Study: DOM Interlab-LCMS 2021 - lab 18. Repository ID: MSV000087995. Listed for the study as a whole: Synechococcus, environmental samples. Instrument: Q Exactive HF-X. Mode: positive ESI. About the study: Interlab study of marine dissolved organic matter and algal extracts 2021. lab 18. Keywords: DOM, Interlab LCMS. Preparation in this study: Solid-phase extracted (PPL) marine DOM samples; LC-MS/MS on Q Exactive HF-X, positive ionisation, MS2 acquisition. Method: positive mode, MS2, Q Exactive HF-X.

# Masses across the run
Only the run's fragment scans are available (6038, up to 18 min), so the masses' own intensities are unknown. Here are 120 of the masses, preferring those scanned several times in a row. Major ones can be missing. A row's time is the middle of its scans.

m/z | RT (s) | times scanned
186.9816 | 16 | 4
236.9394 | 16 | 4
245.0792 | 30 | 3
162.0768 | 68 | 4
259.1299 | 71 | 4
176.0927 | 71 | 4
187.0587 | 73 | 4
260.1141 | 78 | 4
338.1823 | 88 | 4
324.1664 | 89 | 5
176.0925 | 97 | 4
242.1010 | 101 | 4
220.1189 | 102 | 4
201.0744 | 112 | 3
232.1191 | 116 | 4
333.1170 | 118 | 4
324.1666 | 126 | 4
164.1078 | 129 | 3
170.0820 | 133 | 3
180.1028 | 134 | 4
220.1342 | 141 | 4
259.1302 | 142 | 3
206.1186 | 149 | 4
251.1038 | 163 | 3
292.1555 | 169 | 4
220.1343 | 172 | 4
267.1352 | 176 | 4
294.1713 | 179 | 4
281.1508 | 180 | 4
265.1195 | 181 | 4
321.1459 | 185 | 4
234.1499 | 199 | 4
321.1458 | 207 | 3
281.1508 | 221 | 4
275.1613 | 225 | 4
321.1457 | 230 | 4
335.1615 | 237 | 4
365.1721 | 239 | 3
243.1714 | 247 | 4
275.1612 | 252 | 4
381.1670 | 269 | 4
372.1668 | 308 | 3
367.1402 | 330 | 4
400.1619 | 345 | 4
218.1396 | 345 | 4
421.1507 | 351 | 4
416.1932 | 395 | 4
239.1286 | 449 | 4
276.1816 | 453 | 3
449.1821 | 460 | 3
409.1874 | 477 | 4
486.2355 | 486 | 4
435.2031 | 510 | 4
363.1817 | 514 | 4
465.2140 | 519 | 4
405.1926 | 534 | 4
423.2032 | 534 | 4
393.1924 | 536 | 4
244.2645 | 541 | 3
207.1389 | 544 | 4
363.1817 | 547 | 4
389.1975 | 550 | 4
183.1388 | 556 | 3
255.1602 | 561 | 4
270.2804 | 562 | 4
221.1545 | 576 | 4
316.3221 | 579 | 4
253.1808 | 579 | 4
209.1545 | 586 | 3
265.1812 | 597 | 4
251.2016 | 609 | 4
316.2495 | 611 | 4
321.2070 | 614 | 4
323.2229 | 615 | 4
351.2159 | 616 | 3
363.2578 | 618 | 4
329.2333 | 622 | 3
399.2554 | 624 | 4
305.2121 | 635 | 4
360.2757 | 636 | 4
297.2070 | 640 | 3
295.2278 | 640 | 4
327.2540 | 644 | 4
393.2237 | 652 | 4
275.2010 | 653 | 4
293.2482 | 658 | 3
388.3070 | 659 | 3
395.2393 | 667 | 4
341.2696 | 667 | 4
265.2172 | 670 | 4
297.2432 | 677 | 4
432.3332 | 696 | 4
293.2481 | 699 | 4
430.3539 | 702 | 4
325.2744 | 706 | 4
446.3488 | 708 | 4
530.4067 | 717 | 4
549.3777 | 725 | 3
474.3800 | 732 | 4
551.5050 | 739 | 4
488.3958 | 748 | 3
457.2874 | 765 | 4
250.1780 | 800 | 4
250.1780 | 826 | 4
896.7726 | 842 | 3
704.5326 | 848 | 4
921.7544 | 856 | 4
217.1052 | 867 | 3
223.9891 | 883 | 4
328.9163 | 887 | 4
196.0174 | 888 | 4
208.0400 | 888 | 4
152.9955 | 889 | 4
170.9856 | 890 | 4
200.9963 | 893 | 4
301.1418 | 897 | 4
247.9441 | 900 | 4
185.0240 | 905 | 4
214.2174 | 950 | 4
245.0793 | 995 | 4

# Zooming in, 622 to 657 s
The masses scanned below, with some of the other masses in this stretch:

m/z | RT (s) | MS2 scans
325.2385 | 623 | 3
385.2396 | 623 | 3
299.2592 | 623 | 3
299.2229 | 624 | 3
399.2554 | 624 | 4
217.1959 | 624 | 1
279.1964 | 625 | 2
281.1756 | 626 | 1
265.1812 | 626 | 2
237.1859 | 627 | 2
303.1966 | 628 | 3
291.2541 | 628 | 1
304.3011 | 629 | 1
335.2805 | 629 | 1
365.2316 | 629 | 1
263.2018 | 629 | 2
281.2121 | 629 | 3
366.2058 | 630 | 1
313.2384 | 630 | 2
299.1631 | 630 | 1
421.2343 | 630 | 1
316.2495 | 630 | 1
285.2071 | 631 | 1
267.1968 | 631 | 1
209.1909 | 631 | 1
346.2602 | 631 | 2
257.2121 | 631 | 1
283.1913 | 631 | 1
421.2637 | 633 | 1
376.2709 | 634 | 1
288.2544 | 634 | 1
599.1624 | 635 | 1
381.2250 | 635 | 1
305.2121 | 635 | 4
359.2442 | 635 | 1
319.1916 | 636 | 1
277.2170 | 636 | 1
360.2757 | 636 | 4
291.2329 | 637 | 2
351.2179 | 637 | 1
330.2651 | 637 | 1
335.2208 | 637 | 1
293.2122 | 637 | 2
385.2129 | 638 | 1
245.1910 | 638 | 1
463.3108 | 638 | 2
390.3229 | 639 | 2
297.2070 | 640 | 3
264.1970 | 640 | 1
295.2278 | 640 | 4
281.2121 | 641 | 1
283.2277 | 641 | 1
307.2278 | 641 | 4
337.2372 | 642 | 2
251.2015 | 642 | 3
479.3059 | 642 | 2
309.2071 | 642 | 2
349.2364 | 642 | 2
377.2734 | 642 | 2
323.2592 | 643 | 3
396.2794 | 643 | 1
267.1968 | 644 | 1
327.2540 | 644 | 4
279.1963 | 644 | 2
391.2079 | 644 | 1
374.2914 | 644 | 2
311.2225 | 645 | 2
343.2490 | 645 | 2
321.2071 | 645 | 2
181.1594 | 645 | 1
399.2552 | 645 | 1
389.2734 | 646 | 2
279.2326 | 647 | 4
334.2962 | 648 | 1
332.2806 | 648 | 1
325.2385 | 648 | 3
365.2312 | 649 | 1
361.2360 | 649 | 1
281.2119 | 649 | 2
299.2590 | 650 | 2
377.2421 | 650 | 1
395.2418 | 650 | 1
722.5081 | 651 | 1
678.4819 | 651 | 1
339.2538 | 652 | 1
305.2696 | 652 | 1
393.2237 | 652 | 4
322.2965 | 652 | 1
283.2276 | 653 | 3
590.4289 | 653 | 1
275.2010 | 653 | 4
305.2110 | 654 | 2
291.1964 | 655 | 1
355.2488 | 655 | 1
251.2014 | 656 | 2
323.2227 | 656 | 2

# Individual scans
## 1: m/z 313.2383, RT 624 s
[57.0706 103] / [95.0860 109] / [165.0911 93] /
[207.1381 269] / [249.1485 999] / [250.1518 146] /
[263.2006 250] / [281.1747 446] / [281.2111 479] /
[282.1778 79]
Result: Ion formula C18H33O4+; adduct and structure open. A better scan would help confirm this. Much of the strong signal is not assigned to this ion.

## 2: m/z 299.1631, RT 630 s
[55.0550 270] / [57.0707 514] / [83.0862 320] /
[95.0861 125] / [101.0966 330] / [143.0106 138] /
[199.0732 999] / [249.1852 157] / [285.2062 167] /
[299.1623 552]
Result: [M+H]+ of C12H27O6P. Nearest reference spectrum Bis(2-butoxyethyl) hydrogen phosphate, C(CC)COCCOP(=O)(O)OCCOCCCC; the fit is partial, so an isomer is as likely.
Peaks:
  299.1623: C12H28O6P+ (precursor)
  199.0732: C6H16O5P+
  143.0106: C2H8O5P+
  101.0966: C6H13O+
  83.0862: C6H11+
  57.0707: C4H9+
  55.0550: C4H7+

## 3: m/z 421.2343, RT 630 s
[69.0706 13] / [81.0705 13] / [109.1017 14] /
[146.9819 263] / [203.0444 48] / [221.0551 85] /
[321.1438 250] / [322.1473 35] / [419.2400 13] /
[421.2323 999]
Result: C18H39NaO7P+; most likely C18H39O7P as [M+Na]+. No structure assigned. (p = 0.97). Likely class: Organic phosphoric acids and derivatives.
Structure candidates for C18H39O7P [M+Na]+, most likely first:
  0.17 Tri(butoxyethyl)phosphate, CCCCOCCOP(=O)(OCCOCCCC)OCCOCCCC
  0.83 not listed
Peaks:
  421.2323: C18H39NaO7P+ (precursor)
  321.1438: C12H27NaO6P+
  221.0551: C6H15NaO5P+
  203.0444: C6H13NaO4P+
  146.9819: C2H5NaO4P+
  109.1017: C8H13+
  81.0705: C6H9+
  69.0706: C5H9+

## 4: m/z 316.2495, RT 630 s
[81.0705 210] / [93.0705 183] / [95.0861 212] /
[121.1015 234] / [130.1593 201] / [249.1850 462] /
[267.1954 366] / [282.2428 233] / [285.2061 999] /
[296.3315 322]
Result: Ion formula C17H34NO4+; adduct and structure open. (p = 1.00).
Peaks:
  285.2061: C16H29O4+
  267.1954: C16H27O3+
  249.1850: C16H25O2+
  121.1015: C9H13+
  95.0861: C7H11+
  93.0705: C7H9+
  81.0705: C6H9+

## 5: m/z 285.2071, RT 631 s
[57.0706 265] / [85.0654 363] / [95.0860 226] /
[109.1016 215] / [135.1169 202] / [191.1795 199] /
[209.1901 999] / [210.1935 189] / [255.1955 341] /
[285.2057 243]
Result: Ion formula C16H29O4+; adduct and structure open. (p = 1.00).
Peaks:
  285.2057: C16H29O4+ (precursor)
  255.1955: C15H27O3+
  209.1901: C14H25O+
  191.1795: C14H23+
  135.1169: C10H15+
  109.1016: C8H13+
  95.0860: C7H11+
  85.0654: C5H9O+
  57.0706: C4H9+

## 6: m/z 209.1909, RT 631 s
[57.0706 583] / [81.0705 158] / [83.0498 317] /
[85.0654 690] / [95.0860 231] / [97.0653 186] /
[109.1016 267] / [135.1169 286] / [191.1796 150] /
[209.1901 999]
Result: Ion formula C14H25O+; adduct and structure open. (p = 1.00).
Peaks:
  209.1901: C14H25O+ (precursor)
  191.1796: C14H23+
  135.1169: C10H15+
  109.1016: C8H13+
  97.0653: C6H9O+
  95.0860: C7H11+
  85.0654: C5H9O+
  83.0498: C5H7O+
  81.0705: C6H9+
  57.0706: C4H9+

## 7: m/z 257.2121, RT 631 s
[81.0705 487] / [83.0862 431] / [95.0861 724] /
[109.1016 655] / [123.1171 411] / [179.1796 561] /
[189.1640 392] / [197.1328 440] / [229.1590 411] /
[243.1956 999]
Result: C15H29O3+; most likely C15H28O3 as [M+H]+. No structure assigned. (p = 0.93).
Peaks:
  243.1956: C14H27O3+
  189.1640: C14H21+
  179.1796: C13H23+
  123.1171: C9H15+
  109.1016: C8H13+
  95.0861: C7H11+
  83.0862: C6H11+
  81.0705: C6H9+

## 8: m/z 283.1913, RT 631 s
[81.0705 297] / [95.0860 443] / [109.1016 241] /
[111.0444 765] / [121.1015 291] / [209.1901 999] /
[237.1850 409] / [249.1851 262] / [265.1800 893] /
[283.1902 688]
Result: Ion formula C16H27O4+; adduct and structure open. (p = 1.00).
Peaks:
  283.1902: C16H27O4+ (precursor)
  265.1800: C16H25O3+
  237.1850: C15H25O2+
  209.1901: C14H25O+
  121.1015: C9H13+
  111.0444: C6H7O2+
  109.1016: C8H13+
  95.0860: C7H11+
  81.0705: C6H9+

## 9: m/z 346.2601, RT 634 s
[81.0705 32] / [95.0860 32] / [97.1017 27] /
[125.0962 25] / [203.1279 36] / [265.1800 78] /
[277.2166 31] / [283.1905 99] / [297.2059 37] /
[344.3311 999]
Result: C18H36NO5+; most likely C18H32O5 as [M+NH4]+. No structure assigned. Much of the strong signal is not assigned to this ion.

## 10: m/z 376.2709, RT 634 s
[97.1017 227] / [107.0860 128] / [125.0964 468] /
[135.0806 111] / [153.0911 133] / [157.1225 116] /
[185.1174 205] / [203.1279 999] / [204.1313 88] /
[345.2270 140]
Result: Ion formula C19H38NO6+; adduct and structure open. (p = 1.00). Likely class: Fatty Acyls.
Peaks:
  345.2270: C18H33O6+
  203.1279: C10H19O4+
  185.1174: C10H17O3+
  157.1225: C9H17O2+
  153.0911: C9H13O2+
  135.0806: C9H11O+
  125.0964: C8H13O+
  107.0860: C8H11+
  97.1017: C7H13+

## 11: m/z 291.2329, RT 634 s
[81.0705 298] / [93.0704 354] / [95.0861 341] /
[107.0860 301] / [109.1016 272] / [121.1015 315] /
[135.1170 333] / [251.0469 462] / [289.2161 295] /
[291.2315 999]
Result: Ion formula C19H31O2+; adduct and structure open. (p = 0.99).
Peaks:
  291.2315: C19H31O2+ (precursor)
  135.1170: C10H15+
  121.1015: C9H13+
  109.1016: C8H13+
  107.0860: C8H11+
  95.0861: C7H11+
  93.0704: C7H9+
  81.0705: C6H9+

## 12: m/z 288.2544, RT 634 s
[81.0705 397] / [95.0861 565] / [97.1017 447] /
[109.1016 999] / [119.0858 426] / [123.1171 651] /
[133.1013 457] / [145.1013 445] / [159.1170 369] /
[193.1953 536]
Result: C16H34NO3+; most likely C16H30O3 as [M+NH4]+. No structure assigned. (p = 0.91).
Peaks:
  193.1953: C14H25+
  145.1013: C11H13+
  133.1013: C10H13+
  123.1171: C9H15+
  119.0858: C9H11+
  109.1016: C8H13+
  97.1017: C7H13+
  95.0861: C7H11+
  81.0705: C6H9+

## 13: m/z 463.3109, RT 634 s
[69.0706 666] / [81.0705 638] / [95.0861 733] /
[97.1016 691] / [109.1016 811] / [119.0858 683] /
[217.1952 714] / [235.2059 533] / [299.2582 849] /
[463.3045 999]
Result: Tentative formulas, best first: C24H47O6S+ 0.17. By mass alone: 119.0858 C9H11+, 109.1016 C8H13+, 97.1016 C7H13+, 95.0861 C7H11+, 81.0705 C6H9+, 69.0706 C5H9+.

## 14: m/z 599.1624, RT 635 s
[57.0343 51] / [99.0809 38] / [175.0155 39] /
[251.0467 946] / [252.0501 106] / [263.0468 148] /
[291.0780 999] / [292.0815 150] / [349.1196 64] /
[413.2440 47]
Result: C30H33O9P2+; most likely C30H32O9P2 as [M+H]+. No structure assigned. (p = 0.97). Likely class: Organic phosphoric acids and derivatives.
Structure candidates for C30H32O9P2 [M+H]+, most likely first:
  0.11 CC(COP(=O)(Oc1ccccc1)Oc1ccccc1)OC(C)COP(=O)(Oc1ccccc1)Oc1ccccc1
  0.06 O=P(OCCCOCCCOP(=O)(Oc1ccccc1)Oc1ccccc1)(Oc1ccccc1)Oc1ccccc1 (in silico)
  0.04 CC(COCC(C)OP(=O)(Oc1ccccc1)Oc1ccccc1)OP(=O)(Oc1ccccc1)Oc1ccccc1 (in silico)
  0.79 not listed
Peaks:
  263.0468: C13H12O4P+
  251.0467: C12H12O4P+
  57.0343: C3H5O+

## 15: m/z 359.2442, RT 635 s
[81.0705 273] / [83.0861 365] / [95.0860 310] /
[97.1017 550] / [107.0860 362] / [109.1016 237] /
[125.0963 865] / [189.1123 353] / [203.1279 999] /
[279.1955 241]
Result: C19H35O6+; most likely C19H34O6 as [M+H]+. No structure assigned. (p = 0.94). Likely class: Fatty Acyls.
Peaks:
  279.1955: C17H27O3+
  203.1279: C10H19O4+
  189.1123: C9H17O4+
  125.0963: C8H13O+
  109.1016: C8H13+
  107.0860: C8H11+
  97.1017: C7H13+
  95.0860: C7H11+
  83.0861: C6H11+
  81.0705: C6H9+

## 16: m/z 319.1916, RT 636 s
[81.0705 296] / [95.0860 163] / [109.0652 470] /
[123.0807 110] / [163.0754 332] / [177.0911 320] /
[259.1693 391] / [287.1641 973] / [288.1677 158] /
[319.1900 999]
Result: Ion formula C19H27O4+; adduct and structure open. (p = 0.99).
Peaks:
  319.1900: C19H27O4+ (precursor)
  287.1641: C18H23O3+
  259.1693: C17H23O2+
  177.0911: C11H13O2+
  163.0754: C10H11O2+
  123.0807: C8H11O+
  109.0652: C7H9O+
  95.0860: C7H11+
  81.0705: C6H9+

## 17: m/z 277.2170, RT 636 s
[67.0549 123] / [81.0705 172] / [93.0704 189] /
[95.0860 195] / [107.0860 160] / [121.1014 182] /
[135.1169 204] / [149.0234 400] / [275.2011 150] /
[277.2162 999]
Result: Ion formula C18H29O2+; adduct and structure open. (p = 1.00).
Peaks:
  277.2162: C18H29O2+ (precursor)
  135.1169: C10H15+
  121.1014: C9H13+
  107.0860: C8H11+
  95.0860: C7H11+
  93.0704: C7H9+
  81.0705: C6H9+
  67.0549: C5H7+

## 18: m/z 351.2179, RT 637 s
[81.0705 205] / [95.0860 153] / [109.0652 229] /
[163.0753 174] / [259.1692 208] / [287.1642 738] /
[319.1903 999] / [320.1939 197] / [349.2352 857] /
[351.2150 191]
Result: C20H31O5+; most likely C20H30O5 as [M+H]+. No structure assigned. (p = 0.82).
Peaks:
  351.2150: C20H31O5+ (precursor)
  319.1903: C19H27O4+
  287.1642: C18H23O3+
  259.1692: C17H23O2+
  163.0753: C10H11O2+
  109.0652: C7H9O+
  95.0860: C7H11+
  81.0705: C6H9+

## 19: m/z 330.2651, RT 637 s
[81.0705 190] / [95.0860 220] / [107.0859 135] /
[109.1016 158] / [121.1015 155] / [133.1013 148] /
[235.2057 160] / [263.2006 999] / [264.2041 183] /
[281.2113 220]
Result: Ion formula C18H36NO4+; adduct and structure open. (p = 1.00).
Peaks:
  281.2113: C17H29O3+
  263.2006: C17H27O2+
  235.2057: C16H27O+
  133.1013: C10H13+
  121.1015: C9H13+
  109.1016: C8H13+
  107.0859: C8H11+
  95.0860: C7H11+
  81.0705: C6H9+

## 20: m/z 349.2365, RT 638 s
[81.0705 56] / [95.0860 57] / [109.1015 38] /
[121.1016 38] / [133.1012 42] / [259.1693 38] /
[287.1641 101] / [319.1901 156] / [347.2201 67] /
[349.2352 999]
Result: Ion formula probably C19H34NaO4+. A better scan would help confirm this. (p = 0.68).
Peaks:
  349.2352: C19H34NaO4+ (precursor)
  319.1901: C17H28NaO4+
  133.1012: C10H13+
  121.1016: C9H13+
  109.1015: C8H13+
  95.0860: C7H11+
  81.0705: C6H9+

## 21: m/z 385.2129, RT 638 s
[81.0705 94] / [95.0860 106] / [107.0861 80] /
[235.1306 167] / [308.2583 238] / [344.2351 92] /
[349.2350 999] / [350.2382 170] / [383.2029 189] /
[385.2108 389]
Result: Mass differences fit HCl to 349.2350. By mass alone: 107.0861 C8H11+, 95.0860 C7H11+, 81.0705 C6H9+.

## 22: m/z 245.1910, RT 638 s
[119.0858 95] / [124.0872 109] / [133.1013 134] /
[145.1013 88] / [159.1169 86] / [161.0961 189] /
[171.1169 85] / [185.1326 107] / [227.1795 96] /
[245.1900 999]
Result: Ion formula C17H25O+; adduct and structure open. (p = 1.00).
Peaks:
  245.1900: C17H25O+ (precursor)
  227.1795: C17H23+
  185.1326: C14H17+
  171.1169: C13H15+
  161.0961: C11H13O+
  159.1169: C12H15+
  145.1013: C11H13+
  133.1013: C10H13+
  119.0858: C9H11+

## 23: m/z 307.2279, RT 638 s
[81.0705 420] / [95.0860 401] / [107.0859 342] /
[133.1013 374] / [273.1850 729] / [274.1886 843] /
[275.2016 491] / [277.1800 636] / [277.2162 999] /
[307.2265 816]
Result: C19H31O3+; most likely C19H30O3 as [M+H]+. No structure assigned. (p = 0.84).
Peaks:
  307.2265: C19H31O3+ (precursor)
  277.2162: C18H29O2+
  277.1800: C17H25O3+
  275.2016: C18H27O2+
  273.1850: C18H25O2+
  133.1013: C10H13+
  107.0859: C8H11+
  95.0860: C7H11+
  81.0705: C6H9+

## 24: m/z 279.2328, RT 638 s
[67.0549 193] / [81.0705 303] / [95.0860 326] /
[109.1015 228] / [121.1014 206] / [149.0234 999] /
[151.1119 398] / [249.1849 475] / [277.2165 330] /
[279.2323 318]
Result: Ion formula C18H31O2+; adduct and structure open. (p = 1.00).
Peaks:
  279.2323: C18H31O2+ (precursor)
  249.1849: C16H25O2+
  151.1119: C10H15O+
  121.1014: C9H13+
  109.1015: C8H13+
  95.0860: C7H11+
  81.0705: C6H9+
  67.0549: C5H7+

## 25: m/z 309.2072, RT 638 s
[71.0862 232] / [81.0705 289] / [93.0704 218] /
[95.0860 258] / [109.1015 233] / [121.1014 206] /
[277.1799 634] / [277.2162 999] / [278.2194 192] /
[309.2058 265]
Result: Ion formula C18H29O4+; adduct and structure open. (p = 0.99).
Peaks:
  309.2058: C18H29O4+ (precursor)
  277.1799: C17H25O3+
  121.1014: C9H13+
  109.1015: C8H13+
  95.0860: C7H11+
  93.0704: C7H9+
  81.0705: C6H9+
  71.0862: C5H11+

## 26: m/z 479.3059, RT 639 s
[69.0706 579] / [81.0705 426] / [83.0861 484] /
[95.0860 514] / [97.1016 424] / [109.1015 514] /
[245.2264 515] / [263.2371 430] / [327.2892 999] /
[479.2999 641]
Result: Tentative formulas, best first: C24H47O7S+ 0.13. By mass alone: 109.1015 C8H13+, 97.1016 C7H13+, 95.0860 C7H11+, 83.0861 C6H11+, 81.0705 C6H9+, 69.0706 C5H9+.

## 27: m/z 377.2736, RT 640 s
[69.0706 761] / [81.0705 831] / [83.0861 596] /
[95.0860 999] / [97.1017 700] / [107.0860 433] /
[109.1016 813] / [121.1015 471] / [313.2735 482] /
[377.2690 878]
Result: Tentative formulas, best first: C20H41O4S+ 0.87. Top candidate: [M+H]+ of C20H40O4S. Under C20H41O4S+: assigned product ions: 313.2735 C19H37O3+, 121.1015 C9H13+, 109.1016 C8H13+, 107.0860 C8H11+, 97.1017 C7H13+, 95.0860 C7H11+, 83.0861 C6H11+, 81.0705 C6H9+, 69.0706 C5H9+.

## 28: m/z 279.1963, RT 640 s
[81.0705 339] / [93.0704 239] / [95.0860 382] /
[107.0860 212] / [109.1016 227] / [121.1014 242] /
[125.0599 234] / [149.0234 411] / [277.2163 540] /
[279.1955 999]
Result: Ion formula C17H27O3+; adduct and structure open. (p = 1.00).
Peaks:
  279.1955: C17H27O3+ (precursor)
  125.0599: C7H9O2+
  121.1014: C9H13+
  109.1016: C8H13+
  107.0860: C8H11+
  95.0860: C7H11+
  93.0704: C7H9+
  81.0705: C6H9+

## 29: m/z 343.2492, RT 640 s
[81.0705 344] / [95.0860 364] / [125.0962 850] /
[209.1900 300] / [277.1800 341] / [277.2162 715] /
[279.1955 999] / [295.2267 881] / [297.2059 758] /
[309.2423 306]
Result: Ion formula probably C19H35O5+. This ion alone may not settle the call. (p = 0.85).
Peaks:
  297.2059: C17H29O4+
  295.2267: C18H31O3+
  279.1955: C17H27O3+
  277.2162: C18H29O2+
  277.1800: C17H25O3+
  209.1900: C14H25O+
  125.0962: C8H13O+
  95.0860: C7H11+
  81.0705: C6H9+

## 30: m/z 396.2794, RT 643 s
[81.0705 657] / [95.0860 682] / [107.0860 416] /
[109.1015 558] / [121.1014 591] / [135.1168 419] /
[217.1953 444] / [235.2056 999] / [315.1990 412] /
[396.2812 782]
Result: Tentative formulas, best first: C19H42NO5S+ 0.38. By mass alone: 135.1168 C10H15+, 121.1014 C9H13+, 109.1015 C8H13+, 107.0860 C8H11+, 95.0860 C7H11+, 81.0705 C6H9+.

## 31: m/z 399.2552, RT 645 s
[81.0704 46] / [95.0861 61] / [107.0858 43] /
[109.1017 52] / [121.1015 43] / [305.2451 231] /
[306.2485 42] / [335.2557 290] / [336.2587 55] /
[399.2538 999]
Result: By mass alone: 121.1015 C9H13+, 109.1017 C8H13+, 107.0858 C8H11+, 95.0861 C7H11+, 81.0704 C6H9+.

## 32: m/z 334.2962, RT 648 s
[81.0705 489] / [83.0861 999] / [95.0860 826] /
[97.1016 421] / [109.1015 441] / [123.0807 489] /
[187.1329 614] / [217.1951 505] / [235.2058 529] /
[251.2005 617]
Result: C18H40NO4+; most likely C18H36O4 as [M+NH4]+. No structure assigned. (p = 0.99).
Peaks:
  235.2058: C16H27O+
  217.1951: C16H25+
  123.0807: C8H11O+
  109.1015: C8H13+
  97.1016: C7H13+
  95.0860: C7H11+
  83.0861: C6H11+
  81.0705: C6H9+

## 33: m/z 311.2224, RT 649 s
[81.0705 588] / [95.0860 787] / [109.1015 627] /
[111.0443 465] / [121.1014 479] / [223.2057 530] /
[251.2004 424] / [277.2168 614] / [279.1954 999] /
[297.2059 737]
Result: Ion formula C18H31O4+; adduct and structure open. (p = 1.00).
Peaks:
  297.2059: C17H29O4+
  279.1954: C17H27O3+
  251.2004: C16H27O2+
  223.2057: C15H27O+
  121.1014: C9H13+
  111.0443: C6H7O2+
  109.1015: C8H13+
  95.0860: C7H11+
  81.0705: C6H9+

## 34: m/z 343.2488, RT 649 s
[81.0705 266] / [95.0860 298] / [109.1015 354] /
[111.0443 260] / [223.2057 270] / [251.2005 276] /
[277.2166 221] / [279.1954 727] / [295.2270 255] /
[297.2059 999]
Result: C19H35O5+; most likely C19H34O5 as [M+H]+. No structure assigned. (p = 0.92). Likely class: Fatty Acyls.
Peaks:
  297.2059: C17H29O4+
  295.2270: C18H31O3+
  279.1954: C17H27O3+
  277.2166: C18H29O2+
  251.2005: C16H27O2+
  223.2057: C15H27O+
  111.0443: C6H7O2+
  109.1015: C8H13+
  95.0860: C7H11+
  81.0705: C6H9+

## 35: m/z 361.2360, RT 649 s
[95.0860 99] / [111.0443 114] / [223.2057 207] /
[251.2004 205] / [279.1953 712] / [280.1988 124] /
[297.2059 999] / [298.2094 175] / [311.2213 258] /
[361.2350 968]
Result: Comes out with scan 32, and the two masses fit one molecule, C18H36O4, as [M+NH4]+ there and [M+2Na-H]+ here. Going by this scan only: C20H34NaO4+; most likely C20H34O4 as [M+Na]+. No structure assigned. (p = 0.93).
Peaks:
  361.2350: C20H34NaO4+ (precursor)
  251.2004: C16H27O2+
  223.2057: C15H27O+
  111.0443: C6H7O2+
  95.0860: C7H11+

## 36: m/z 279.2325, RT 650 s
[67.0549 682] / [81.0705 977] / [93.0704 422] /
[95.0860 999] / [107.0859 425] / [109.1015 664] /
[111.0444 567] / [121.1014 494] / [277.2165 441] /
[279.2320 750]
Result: Ion formula C18H31O2+; adduct and structure open. (p = 1.00). Likely class: Fatty Acyls.
Peaks:
  279.2320: C18H31O2+ (precursor)
  121.1014: C9H13+
  111.0444: C6H7O2+
  109.1015: C8H13+
  107.0859: C8H11+
  95.0860: C7H11+
  93.0704: C7H9+
  81.0705: C6H9+
  67.0549: C5H7+

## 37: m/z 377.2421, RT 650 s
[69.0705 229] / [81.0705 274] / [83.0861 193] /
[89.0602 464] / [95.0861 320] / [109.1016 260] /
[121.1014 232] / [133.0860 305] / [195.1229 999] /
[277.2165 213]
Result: By mass alone: 121.1014 C9H13+, 109.1016 C8H13+, 95.0861 C7H11+, 89.0602 C4H9O2+, 83.0861 C6H11+, 81.0705 C6H9+, 69.0705 C5H9+.

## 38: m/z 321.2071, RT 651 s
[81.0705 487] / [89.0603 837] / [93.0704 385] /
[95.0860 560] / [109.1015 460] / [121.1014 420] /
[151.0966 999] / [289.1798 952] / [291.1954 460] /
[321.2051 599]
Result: Ion formula C19H29O4+; adduct and structure open. Possibly formed in the source. (p = 0.99).
Peaks:
  321.2051: C19H29O4+ (precursor)
  291.1954: C18H27O3+
  289.1798: C18H25O3+
  151.0966: C6H15O4+
  121.1014: C9H13+
  109.1015: C8H13+
  95.0860: C7H11+
  93.0704: C7H9+
  81.0705: C6H9+

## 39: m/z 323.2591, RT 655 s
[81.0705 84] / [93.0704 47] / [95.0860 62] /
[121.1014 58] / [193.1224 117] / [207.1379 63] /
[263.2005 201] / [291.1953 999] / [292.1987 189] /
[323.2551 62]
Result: Ion formula C20H35O3+; adduct and structure open. Much of the strong signal is not assigned to this ion.

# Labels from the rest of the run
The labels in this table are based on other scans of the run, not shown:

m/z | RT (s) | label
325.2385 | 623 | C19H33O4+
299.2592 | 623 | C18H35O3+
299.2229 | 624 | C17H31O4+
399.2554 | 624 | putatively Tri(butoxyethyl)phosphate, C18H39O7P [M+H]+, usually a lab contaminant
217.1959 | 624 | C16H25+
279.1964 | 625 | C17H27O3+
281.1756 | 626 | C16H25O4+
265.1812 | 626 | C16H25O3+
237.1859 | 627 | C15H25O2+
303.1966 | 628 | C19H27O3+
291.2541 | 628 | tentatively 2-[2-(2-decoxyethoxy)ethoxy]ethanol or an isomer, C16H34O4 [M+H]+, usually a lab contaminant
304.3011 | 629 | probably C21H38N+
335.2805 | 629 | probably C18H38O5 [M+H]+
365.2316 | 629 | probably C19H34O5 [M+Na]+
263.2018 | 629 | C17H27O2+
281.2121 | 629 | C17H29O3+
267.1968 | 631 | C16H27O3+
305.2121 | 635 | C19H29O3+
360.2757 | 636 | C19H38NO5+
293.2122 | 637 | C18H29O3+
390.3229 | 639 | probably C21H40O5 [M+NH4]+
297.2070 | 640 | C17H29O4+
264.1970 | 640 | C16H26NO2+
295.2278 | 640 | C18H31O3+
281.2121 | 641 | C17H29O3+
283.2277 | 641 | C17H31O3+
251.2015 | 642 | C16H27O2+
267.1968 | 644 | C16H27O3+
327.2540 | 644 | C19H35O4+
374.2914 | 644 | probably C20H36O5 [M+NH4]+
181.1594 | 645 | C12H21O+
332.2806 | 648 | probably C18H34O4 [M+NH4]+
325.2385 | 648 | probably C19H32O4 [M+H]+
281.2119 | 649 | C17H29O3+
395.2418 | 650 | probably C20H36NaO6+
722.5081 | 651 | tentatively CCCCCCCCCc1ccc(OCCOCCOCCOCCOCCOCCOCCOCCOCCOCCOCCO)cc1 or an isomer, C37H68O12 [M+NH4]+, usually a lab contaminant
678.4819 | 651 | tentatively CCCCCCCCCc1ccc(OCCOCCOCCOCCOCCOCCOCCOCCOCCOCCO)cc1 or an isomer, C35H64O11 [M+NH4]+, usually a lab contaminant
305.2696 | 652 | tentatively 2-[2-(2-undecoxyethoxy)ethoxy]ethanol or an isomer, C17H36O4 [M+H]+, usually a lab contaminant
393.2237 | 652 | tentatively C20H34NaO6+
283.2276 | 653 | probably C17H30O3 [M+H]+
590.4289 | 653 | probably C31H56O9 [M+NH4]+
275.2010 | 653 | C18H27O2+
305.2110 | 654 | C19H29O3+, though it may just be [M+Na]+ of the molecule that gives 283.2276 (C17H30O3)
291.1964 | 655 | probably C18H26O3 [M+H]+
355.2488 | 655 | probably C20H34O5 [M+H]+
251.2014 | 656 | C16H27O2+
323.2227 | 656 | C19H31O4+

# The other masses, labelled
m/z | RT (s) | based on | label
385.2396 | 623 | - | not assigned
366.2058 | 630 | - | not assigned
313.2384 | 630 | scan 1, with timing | probably C18H33O4+ (the spectrum may be mixed), though it may just be [M+Na]+ of the molecule that gives 291.2541 (tentatively 2-[2-(2-decoxyethoxy)ethoxy]ethanol or an isomer), usually a lab contaminant
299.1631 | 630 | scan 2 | tentatively Bis(2-butoxyethyl) hydrogen phosphate or an isomer, C12H27O6P [M+H]+, usually a lab contaminant
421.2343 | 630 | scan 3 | probably C18H39O7P [M+Na]+
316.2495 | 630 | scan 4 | C17H34NO4+
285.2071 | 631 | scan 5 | C16H29O4+
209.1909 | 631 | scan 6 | C14H25O+
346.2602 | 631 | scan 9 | probably C18H32O5 [M+NH4]+ (the spectrum may be mixed)
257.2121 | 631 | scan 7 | probably C15H28O3 [M+H]+
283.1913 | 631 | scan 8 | C16H27O4+
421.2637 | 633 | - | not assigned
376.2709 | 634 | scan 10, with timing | probably [M+NH4]+ of the molecule that gives 359.2442 (C19H34O6)
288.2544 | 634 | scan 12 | probably C16H30O3 [M+NH4]+
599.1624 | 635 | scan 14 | probably C30H32O9P2 [M+H]+
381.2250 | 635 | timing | probably [M+Na]+ of the molecule that gives 359.2442 (C19H34O6)
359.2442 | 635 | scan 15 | probably C19H34O6 [M+H]+
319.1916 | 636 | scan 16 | C19H27O4+
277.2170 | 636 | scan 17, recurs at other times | C18H29O2+ (perhaps background, or a peak's tail)
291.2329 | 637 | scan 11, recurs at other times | C19H31O2+ (perhaps background, or a peak's tail)
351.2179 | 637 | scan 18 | probably C20H30O5 [M+H]+
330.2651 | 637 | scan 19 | C18H36NO4+
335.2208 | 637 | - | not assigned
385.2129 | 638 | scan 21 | not assigned
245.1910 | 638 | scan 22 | C17H25O+
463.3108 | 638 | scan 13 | not assigned
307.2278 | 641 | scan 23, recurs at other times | probably C19H30O3 [M+H]+ (perhaps background, or a peak's tail)
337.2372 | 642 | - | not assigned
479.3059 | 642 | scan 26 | not assigned
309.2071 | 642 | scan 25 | C18H29O4+
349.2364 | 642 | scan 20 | tentatively C19H34NaO4+
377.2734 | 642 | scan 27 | not assigned
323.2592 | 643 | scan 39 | probably C20H35O3+ (the spectrum may be mixed)
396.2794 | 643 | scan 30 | not assigned
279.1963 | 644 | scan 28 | C17H27O3+
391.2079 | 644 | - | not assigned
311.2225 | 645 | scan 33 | C18H31O4+
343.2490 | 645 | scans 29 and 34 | probably C19H34O5 [M+H]+
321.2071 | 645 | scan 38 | C19H29O4+
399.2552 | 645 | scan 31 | not assigned
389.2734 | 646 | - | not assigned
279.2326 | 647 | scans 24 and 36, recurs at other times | C18H31O2+ (perhaps background, or a peak's tail)
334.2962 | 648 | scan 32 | probably C18H36O4 [M+NH4]+
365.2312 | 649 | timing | probably [M+Na]+ of the molecule that gives 343.2490 (C19H34O5)
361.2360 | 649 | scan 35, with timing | probably C20H34O4 [M+Na]+, though it may just be [M+2Na-H]+ of the molecule that gives 334.2962 (C18H36O4)
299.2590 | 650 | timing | probably [M+H-H2O]+ of the molecule that gives 334.2962 (C18H36O4)
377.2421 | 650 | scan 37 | not assigned
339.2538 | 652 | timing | probably [M+Na]+ of the molecule that gives 334.2962 (C18H36O4)
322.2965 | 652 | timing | probably [M+NH4]+ of the molecule that gives 305.2696 (tentatively 2-[2-(2-undecoxyethoxy)ethoxy]ethanol or an isomer), usually a lab contaminant

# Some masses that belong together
- At 635 s, 3 masses probably come from one molecule, C19H34O6: 359.2442 [M+H]+, 381.2250 [M+Na]+ and 376.2709 [M+NH4]+.
- At 645 s, 2 masses probably come from one molecule, C19H34O5: 343.2490 [M+H]+ and 365.2312 [M+Na]+.
- At 648 s, 3 masses probably come from one molecule, C18H36O4: 334.2962 [M+NH4]+, 339.2538 [M+Na]+ and 299.2590 [M+H-H2O]+.
- At 652 s, 2 masses probably come from one molecule, tentatively 2-[2-(2-undecoxyethoxy)ethoxy]ethanol or an isomer (C17H36O4), usually a lab contaminant: 305.2696 [M+H]+ and 322.2965 [M+NH4]+.